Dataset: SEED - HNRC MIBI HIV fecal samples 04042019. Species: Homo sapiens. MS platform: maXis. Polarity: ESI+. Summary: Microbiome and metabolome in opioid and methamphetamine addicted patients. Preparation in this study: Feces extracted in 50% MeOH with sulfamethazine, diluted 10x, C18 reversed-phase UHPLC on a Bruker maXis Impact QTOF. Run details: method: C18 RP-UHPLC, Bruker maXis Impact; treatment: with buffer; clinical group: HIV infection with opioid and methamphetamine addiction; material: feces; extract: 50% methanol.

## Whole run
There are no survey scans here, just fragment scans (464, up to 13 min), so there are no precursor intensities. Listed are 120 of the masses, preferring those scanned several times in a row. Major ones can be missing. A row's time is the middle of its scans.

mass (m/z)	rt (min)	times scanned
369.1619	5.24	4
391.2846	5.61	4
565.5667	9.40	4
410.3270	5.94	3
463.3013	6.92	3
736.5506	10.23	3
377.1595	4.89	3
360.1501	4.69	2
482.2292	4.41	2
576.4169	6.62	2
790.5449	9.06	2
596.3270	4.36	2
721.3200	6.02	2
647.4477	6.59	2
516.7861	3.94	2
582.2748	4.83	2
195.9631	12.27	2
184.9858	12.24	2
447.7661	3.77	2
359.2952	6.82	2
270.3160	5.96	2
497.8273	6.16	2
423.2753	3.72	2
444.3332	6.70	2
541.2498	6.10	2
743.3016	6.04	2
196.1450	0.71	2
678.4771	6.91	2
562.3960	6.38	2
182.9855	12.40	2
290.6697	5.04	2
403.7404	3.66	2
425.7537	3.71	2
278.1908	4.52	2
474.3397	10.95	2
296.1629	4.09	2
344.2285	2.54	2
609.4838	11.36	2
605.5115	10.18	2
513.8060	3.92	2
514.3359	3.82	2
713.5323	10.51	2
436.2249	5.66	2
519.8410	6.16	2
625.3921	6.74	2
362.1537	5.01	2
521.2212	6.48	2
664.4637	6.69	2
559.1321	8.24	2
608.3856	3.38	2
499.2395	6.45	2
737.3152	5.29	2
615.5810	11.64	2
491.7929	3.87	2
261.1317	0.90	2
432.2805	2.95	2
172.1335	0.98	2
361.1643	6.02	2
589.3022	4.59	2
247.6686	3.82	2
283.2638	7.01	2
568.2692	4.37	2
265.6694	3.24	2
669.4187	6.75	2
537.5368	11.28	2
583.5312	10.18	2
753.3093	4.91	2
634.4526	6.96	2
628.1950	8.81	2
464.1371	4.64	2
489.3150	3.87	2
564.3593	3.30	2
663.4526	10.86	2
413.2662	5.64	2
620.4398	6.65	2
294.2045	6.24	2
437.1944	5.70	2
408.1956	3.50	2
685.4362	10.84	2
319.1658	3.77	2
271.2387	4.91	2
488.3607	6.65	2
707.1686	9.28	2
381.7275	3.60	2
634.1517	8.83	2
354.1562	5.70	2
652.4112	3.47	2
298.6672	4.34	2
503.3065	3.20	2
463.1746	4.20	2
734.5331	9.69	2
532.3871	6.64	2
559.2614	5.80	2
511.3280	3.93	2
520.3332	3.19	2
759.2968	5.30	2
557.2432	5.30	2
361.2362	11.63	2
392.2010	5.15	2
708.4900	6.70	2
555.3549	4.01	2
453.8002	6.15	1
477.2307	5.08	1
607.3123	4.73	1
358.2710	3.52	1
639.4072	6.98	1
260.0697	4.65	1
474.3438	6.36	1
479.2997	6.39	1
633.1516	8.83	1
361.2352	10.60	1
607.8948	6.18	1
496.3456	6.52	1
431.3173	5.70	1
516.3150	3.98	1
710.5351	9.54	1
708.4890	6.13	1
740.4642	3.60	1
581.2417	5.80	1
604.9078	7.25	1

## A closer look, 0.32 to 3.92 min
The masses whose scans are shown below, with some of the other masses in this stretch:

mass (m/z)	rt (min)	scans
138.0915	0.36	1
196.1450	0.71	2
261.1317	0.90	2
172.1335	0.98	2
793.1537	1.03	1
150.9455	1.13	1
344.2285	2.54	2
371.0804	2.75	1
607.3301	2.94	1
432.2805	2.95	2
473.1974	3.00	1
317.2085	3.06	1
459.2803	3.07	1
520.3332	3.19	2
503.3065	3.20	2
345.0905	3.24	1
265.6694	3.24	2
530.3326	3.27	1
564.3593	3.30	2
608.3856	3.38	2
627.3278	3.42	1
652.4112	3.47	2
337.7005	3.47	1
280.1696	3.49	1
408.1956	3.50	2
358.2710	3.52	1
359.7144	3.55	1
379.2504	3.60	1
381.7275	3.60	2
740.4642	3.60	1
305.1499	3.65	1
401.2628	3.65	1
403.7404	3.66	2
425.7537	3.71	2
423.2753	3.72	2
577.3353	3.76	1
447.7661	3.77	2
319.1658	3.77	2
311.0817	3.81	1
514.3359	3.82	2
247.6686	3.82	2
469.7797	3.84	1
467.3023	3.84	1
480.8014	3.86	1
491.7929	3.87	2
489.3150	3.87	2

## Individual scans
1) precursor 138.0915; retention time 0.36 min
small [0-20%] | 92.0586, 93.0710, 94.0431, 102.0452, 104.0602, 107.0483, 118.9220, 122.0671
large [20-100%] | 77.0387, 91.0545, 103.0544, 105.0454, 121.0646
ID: Neutral formula C8H11NO ([M+H]+); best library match Tyramine, SMILES NCCc1ccc(O)cc1.
Assigned peaks:
121.0646 C8H9O+ (loss of NH3)
103.0544 C8H7+ (loss of H2O + NH3)
93.0710 C7H9+ (loss of CH3NO)
91.0545 C7H7+ benzyl/tropylium
77.0387 C6H5+ phenyl

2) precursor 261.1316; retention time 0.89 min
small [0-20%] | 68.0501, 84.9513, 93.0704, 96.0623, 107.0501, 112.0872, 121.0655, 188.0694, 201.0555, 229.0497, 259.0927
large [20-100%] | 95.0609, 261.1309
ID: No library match. No confident formula. By mass alone: 121.0655 C8H9O+, 112.0872 C5H10N3+, 95.0609 C5H7N2+, 93.0704 C7H9+, 68.0501 C4H6N+.

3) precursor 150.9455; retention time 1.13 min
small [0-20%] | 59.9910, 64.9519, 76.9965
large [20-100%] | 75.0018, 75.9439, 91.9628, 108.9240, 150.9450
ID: Ion C2H3N2S3+, likely [M+H]+ of C2H2N2S3; structure open.
Assigned peaks:
150.9450 C2H3N2S3+ precursor
108.9240 CHS3+ (loss of CH2N2)
91.9628 CH2NS2+ (loss of CHNS)
64.9519 HS2+ (loss of C2H2N2S)
59.9910 CH2NS+ (loss of CHNS2)

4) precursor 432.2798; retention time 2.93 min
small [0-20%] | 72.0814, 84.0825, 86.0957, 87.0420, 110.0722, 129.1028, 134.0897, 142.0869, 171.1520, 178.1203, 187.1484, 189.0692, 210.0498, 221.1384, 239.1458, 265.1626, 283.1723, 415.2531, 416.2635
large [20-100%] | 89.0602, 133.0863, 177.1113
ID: Likely Nonaethylene glycol, OCCOCCOCCOCCOCCOCCOCCOCCOCCO (C18H38O10, [M+NH4]+).
Possible structures for C18H38O10 [M+NH4]+ (probability):
Nonaethylene glycol, OCCOCCOCCOCCOCCOCCOCCOCCOCCO 0.85
something else 0.15
Assigned peaks:
415.2531 C18H39O10+ (loss of NH3)
133.0863 C6H13O3+ from *CCOCCOCCO
89.0602 C4H9O2+ from *CCOCCO

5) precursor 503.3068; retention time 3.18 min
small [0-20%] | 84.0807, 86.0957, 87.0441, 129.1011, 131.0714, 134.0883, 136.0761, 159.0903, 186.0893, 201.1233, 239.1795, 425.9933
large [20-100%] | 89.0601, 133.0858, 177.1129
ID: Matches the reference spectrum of undecaethylene glycol. Formula C22H46O12, ion [M+H]+, structure OCCOCCOCCOCCOCCOCCOCCOCCOCCOCCOCCO.
Assigned peaks:
177.1129 C8H17O4+ from *CCOCCOCCOCCO
133.0858 C6H13O3+ from *CCOCCOCCO
131.0714 C6H11O3+
89.0601 C4H9O2+ from *CCOCCO
87.0441 C4H7O2+

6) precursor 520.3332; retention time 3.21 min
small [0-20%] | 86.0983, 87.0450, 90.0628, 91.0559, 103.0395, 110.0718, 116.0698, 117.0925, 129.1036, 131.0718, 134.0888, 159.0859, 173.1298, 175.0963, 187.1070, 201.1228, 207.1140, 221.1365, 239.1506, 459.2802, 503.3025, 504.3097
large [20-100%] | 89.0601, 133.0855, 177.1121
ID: Comes out with scan 5, and together they fit one molecule, C22H46O12, as [M+H]+ there and [M+NH4]+ here. Likely undecaethylene glycol, OCCOCCOCCOCCOCCOCCOCCOCCOCCOCCOCCO (C22H46O12, [M+NH4]+). This scan alone may not settle the call.
Possible structures for C22H46O12 [M+NH4]+ (probability):
undecaethylene glycol, OCCOCCOCCOCCOCCOCCOCCOCCOCCOCCOCCO 0.79
CCOC(O)COCCOCCOCCOCCOCCOCCOCCOCCOCCO 0.05
something else 0.16
Assigned peaks:
177.1121 C8H17O4+ from *CCOCCOCCOCCO
133.0855 C6H13O3+ from *CCOCCOCCO
103.0395 C4H7O3+
89.0601 C4H9O2+ from *CCOCCO
87.0450 C4H7O2+

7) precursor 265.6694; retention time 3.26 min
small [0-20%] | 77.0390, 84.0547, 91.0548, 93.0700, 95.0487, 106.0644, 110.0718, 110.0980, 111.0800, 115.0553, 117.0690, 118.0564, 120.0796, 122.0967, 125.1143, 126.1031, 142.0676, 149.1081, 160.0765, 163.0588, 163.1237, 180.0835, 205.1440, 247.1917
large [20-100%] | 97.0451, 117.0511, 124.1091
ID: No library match. No confident formula.

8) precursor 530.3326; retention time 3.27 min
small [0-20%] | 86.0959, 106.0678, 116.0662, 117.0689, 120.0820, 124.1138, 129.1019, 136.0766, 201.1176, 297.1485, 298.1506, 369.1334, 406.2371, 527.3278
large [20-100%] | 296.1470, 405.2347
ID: Ion C29H42F2N5O2+, likely [M+H]+ of C29H41F2N5O2; structure open. Likely class: Tropane alkaloids.
Possible structures for C29H41F2N5O2 [M+H]+ (probability):
Cc1nnc(C(C)C)n1C1CC2CCC(C1)N2CCC(NC(=O)C1CCC(F)(F)C(O)C1)c1ccccc1 0.13
Cc1nnc(C(C)C)n1C1CC2CCC(C1)N2CCC(NC(=O)C1CCC(F)(F)CC1O)c1ccccc1 0.08
4-Hydroxyphenyl Maraviroc, Cc1nnc(C(C)C)n1C1CC2CCC(C1)N2CCC(NC(=O)C1CCC(F)(F)CC1)c1ccc(O)cc1 0.06
something else 0.73
Assigned peaks:
296.1470 C16H20F2NO2+

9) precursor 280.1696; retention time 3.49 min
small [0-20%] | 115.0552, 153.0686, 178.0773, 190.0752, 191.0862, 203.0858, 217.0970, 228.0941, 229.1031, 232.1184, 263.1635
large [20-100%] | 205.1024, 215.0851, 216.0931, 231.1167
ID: The ion is C19H22NO+.
Assigned peaks:
231.1167 C18H15+
216.0931 C17H12+•
205.1024 C16H13+ (loss of C3H9NO)
203.0858 C16H11+
191.0862 C15H11+ (loss of C4H11NO)
115.0552 C9H7+

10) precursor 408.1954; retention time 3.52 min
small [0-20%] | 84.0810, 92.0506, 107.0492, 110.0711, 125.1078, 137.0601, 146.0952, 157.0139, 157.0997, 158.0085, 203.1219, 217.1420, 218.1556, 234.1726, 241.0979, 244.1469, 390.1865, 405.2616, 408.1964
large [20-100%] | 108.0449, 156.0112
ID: Ion C20H30N3O4S+, likely [M+H]+ of C20H29N3O4S; structure open.
Possible structures for C20H29N3O4S [M+H]+ (probability):
CC(C)CN(CC(O)C(N)C(O)c1ccccc1)S(=O)(=O)c1ccc(N)cc1 (in silico) 0.06
CC(C)(O)CN(CC(O)C(N)Cc1ccccc1)S(=O)(=O)c1ccc(N)cc1 0.06
CC(C)CN(CC(O)C(N)Cc1cccc(O)c1)S(=O)(=O)c1ccc(N)cc1 (in silico) 0.05
CC(C)CN(CC(O)C(N)Cc1ccccc1O)S(=O)(=O)c1ccc(N)cc1 (in silico) 0.04
something else 0.79
Assigned peaks:
408.1964 C20H30N3O4S+ precursor
390.1865 C20H28N3O3S+ (loss of H2O)
241.0979 C14H13N2O2+
203.1219 C9H19N2OS+
156.0112 C6H6NO2S+
137.0601 C8H9O2+
125.1078 C7H13N2+
110.0711 C5H8N3+
108.0449 C6H6NO+
107.0492 C7H7O+
84.0810 C5H10N+

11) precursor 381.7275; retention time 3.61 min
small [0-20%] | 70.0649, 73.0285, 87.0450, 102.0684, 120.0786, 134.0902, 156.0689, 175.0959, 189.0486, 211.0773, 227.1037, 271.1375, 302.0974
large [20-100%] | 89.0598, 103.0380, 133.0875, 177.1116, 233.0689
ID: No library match. No confident formula. By mass alone: 89.0598 C4H9O2+, 73.0285 C3H5O2+, 70.0649 C4H8N+. Often a marker: 89.0598 (polyethylene glycol unit); isomers are possible.

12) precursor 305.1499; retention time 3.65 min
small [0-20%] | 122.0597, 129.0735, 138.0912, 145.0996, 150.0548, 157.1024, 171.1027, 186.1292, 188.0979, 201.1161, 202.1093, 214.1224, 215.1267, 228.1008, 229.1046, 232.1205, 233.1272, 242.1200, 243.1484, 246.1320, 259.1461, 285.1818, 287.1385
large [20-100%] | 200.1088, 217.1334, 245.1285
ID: Ion C16H21N2O4+, likely [M+H]+ of C16H20N2O4; structure open.
Possible structures for C16H20N2O4 [M+H]+ (probability):
CCC1=C(C=C2NC(=O)C(CCC(=O)O)=C2C)NC(=O)C1C 0.14
CCC1C(=O)NC(C=C2NC(=O)C(CCC(=O)O)=C2C)=C1C 0.14
something else 0.72
Assigned peaks:
287.1385 C16H19N2O3+ (loss of H2O)
245.1285 C14H17N2O2+ (loss of C2H4O2)
217.1334 C13H17N2O+ (loss of C3H4O3)
214.1224 C14H16NO+ (loss of C2H5NO3)
138.0912 C8H12NO+
122.0597 C7H8NO+

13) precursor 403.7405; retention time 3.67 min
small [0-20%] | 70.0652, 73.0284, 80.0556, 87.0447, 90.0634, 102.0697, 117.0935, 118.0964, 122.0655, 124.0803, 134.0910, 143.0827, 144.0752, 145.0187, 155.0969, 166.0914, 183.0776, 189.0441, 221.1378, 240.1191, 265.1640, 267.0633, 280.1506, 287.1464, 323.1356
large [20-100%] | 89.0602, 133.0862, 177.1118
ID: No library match. No confident formula. By mass alone: 133.0862 C6H13O3+, 89.0602 C4H9O2+, 87.0447 C4H7O2+, 73.0284 C3H5O2+. Often a marker: 133.0862 (polyethylene glycol unit), 89.0602 (polyethylene glycol unit); isomers are possible.

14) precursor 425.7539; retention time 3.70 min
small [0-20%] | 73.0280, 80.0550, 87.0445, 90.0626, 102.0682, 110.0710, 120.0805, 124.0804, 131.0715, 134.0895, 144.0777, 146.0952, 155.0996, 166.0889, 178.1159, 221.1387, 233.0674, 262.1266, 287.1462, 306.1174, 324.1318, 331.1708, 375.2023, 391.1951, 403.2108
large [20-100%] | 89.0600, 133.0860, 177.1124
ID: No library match. No confident formula. By mass alone: 133.0860 C6H13O3+, 120.0805 C8H10N+, 89.0600 C4H9O2+. Often a marker: 133.0860 (polyethylene glycol unit), 89.0600 (polyethylene glycol unit); isomers are possible.

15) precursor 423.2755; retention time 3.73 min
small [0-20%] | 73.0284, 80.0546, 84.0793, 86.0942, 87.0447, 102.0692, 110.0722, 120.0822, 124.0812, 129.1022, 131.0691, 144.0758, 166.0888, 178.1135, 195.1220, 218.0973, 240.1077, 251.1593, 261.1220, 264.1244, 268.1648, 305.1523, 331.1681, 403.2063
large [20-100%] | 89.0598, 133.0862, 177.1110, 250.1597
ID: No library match. No confident formula. By mass alone: 133.0862 C6H13O3+, 89.0598 C4H9O2+, 87.0447 C4H7O2+, 73.0284 C3H5O2+. Often a marker: 133.0862 (polyethylene glycol unit), 89.0598 (polyethylene glycol unit); isomers are possible.

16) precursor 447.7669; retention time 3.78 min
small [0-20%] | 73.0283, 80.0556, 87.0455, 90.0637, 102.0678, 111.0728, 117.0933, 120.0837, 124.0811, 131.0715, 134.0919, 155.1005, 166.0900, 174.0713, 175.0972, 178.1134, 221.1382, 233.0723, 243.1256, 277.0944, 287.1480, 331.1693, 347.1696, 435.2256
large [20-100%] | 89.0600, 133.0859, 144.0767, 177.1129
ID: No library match. No confident formula. By mass alone: 144.0767 C5H10N3O2+, 133.0859 C6H13O3+, 89.0600 C4H9O2+, 73.0283 C3H5O2+. Often a marker: 133.0859 (polyethylene glycol unit), 89.0600 (polyethylene glycol unit); isomers are possible.

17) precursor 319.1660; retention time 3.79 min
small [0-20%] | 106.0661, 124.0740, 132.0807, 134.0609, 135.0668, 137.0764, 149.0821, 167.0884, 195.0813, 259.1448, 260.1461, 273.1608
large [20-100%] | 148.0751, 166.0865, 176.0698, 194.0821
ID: Ion C17H23N2O4+, likely [M+H]+ of C17H22N2O4; structure open. This scan alone may not settle the call.
Assigned peaks:
273.1608 C16H21N2O2+ (loss of CH2O2)
259.1448 C15H19N2O2+ (loss of C2H4O2)
195.0813 C14H11O+
194.0821 C10H12NO3+
166.0865 C9H12NO2+
148.0751 C9H10NO+
134.0609 C8H8NO+
132.0807 C9H10N+
106.0661 C7H8N+

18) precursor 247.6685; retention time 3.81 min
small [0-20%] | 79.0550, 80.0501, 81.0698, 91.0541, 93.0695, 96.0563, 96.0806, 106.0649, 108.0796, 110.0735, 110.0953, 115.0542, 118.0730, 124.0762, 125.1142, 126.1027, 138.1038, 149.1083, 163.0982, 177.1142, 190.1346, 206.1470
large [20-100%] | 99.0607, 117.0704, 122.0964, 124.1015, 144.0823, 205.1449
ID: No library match. No confident formula.

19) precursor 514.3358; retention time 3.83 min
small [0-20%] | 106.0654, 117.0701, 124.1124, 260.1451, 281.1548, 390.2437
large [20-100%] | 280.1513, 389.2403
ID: Level 2: Maraviroc | C29H41F2N5O | [M+H]+ | Cc1nnc(C(C)C)n1C1CC2CCC(C1)N2CCC(NC(=O)C1CCC(F)(F)CC1)c1ccccc1.
Assigned peaks:
280.1513 C16H20F2NO+ from *CCC(NC(=O)C1CCC(F)(F)CC1)c1ccccc1
260.1451 C16H19FNO+
124.1124 C8H14N+
117.0701 C9H9+
106.0654 C7H8N+

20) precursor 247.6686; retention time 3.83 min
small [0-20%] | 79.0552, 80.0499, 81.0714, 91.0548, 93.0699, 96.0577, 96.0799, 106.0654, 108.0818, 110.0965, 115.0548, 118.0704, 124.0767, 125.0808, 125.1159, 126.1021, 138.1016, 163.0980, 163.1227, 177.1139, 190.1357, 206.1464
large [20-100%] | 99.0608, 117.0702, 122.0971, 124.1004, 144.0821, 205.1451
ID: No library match. No confident formula.

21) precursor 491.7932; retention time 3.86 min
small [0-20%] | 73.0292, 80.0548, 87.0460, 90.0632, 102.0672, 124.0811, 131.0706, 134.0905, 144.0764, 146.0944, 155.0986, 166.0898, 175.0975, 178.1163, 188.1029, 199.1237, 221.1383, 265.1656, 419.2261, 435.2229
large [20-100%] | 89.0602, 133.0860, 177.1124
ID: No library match. No confident formula. By mass alone: 144.0764 C5H10N3O2+, 133.0860 C6H13O3+, 131.0706 C6H11O3+, 89.0602 C4H9O2+. Often a marker: 133.0860 (polyethylene glycol unit), 89.0602 (polyethylene glycol unit); isomers are possible.

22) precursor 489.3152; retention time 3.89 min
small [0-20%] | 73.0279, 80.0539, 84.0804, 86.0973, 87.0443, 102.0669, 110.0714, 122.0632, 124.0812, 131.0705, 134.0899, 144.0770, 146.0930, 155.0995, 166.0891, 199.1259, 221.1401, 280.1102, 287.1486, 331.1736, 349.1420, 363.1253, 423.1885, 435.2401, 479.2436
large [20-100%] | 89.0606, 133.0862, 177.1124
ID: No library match. No confident formula. By mass alone: 144.0770 C5H10N3O2+, 133.0862 C6H13O3+, 131.0705 C6H11O3+, 110.0714 C5H8N3+, 87.0443 C4H7O2+, 73.0279 C3H5O2+. Often a marker: 133.0862 (polyethylene glycol unit); isomers are possible.

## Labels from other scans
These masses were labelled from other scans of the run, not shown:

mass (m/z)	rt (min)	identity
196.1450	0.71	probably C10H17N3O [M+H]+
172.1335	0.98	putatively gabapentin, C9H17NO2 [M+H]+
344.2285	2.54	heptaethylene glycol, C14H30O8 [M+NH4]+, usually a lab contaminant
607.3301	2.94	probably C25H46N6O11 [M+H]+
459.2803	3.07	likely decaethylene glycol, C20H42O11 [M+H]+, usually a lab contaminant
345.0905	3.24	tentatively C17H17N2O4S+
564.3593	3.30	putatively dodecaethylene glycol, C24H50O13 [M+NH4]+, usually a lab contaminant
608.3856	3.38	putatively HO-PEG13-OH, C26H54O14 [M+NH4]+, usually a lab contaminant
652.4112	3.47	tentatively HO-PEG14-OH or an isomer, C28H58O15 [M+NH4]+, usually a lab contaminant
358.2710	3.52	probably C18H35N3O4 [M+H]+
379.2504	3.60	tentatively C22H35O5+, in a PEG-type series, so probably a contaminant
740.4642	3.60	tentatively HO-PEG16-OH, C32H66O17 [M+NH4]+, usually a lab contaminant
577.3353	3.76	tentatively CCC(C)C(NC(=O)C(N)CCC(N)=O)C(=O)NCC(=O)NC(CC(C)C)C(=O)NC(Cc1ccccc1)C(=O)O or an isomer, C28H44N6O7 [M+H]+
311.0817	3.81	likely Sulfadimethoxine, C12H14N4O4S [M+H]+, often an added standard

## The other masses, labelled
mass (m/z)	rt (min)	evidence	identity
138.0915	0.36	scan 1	putatively Tyramine, C8H11NO [M+H]+
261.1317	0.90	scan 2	no label
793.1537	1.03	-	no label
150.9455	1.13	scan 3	probably C2H2N2S3 [M+H]+
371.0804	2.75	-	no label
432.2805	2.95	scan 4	likely Nonaethylene glycol, C18H38O10 [M+NH4]+, usually a lab contaminant
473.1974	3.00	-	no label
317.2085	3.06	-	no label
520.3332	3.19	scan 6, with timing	probably [M+NH4]+ of the molecule that gives 503.3065 (putatively undecaethylene glycol), usually a lab contaminant
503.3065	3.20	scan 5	putatively undecaethylene glycol, C22H46O12 [M+H]+, usually a lab contaminant
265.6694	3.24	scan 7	no label
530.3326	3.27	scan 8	probably C29H41F2N5O2 [M+H]+
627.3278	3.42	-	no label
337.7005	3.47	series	likely an ethoxylated polymer, in a series 44.026 Da apart in neutral mass
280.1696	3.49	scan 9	C19H22NO+
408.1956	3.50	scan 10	probably C20H29N3O4S [M+H]+
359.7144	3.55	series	likely an ethoxylated polymer, in a series 44.026 Da apart in neutral mass
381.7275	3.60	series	likely an ethoxylated polymer, in a series 44.026 Da apart in neutral mass
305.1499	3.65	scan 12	probably C16H20N2O4 [M+H]+
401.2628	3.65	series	likely an ethoxylated polymer, in a series 44.026 Da apart in neutral mass
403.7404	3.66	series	likely an ethoxylated polymer, in a series 44.026 Da apart in neutral mass
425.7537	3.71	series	likely an ethoxylated polymer, in a series 44.026 Da apart in neutral mass
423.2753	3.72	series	likely an ethoxylated polymer, in a series 44.026 Da apart in neutral mass
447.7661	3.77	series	likely an ethoxylated polymer, in a series 44.026 Da apart in neutral mass
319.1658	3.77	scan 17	probably C17H22N2O4 [M+H]+
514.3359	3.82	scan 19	putatively Maraviroc, C29H41F2N5O [M+H]+
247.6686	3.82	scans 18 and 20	no label
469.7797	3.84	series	likely an ethoxylated polymer, in a series 44.026 Da apart in neutral mass
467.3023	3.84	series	likely an ethoxylated polymer, in a series 44.026 Da apart in neutral mass
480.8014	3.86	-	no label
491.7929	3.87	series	likely an ethoxylated polymer, in a series 44.026 Da apart in neutral mass
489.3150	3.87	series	likely an ethoxylated polymer, in a series 44.026 Da apart in neutral mass

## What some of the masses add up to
- At 3.20 min, 2 masses probably come from one molecule, putatively undecaethylene glycol (C22H46O12), usually a lab contaminant: 503.3065 [M+H]+ and 520.3332 [M+NH4]+.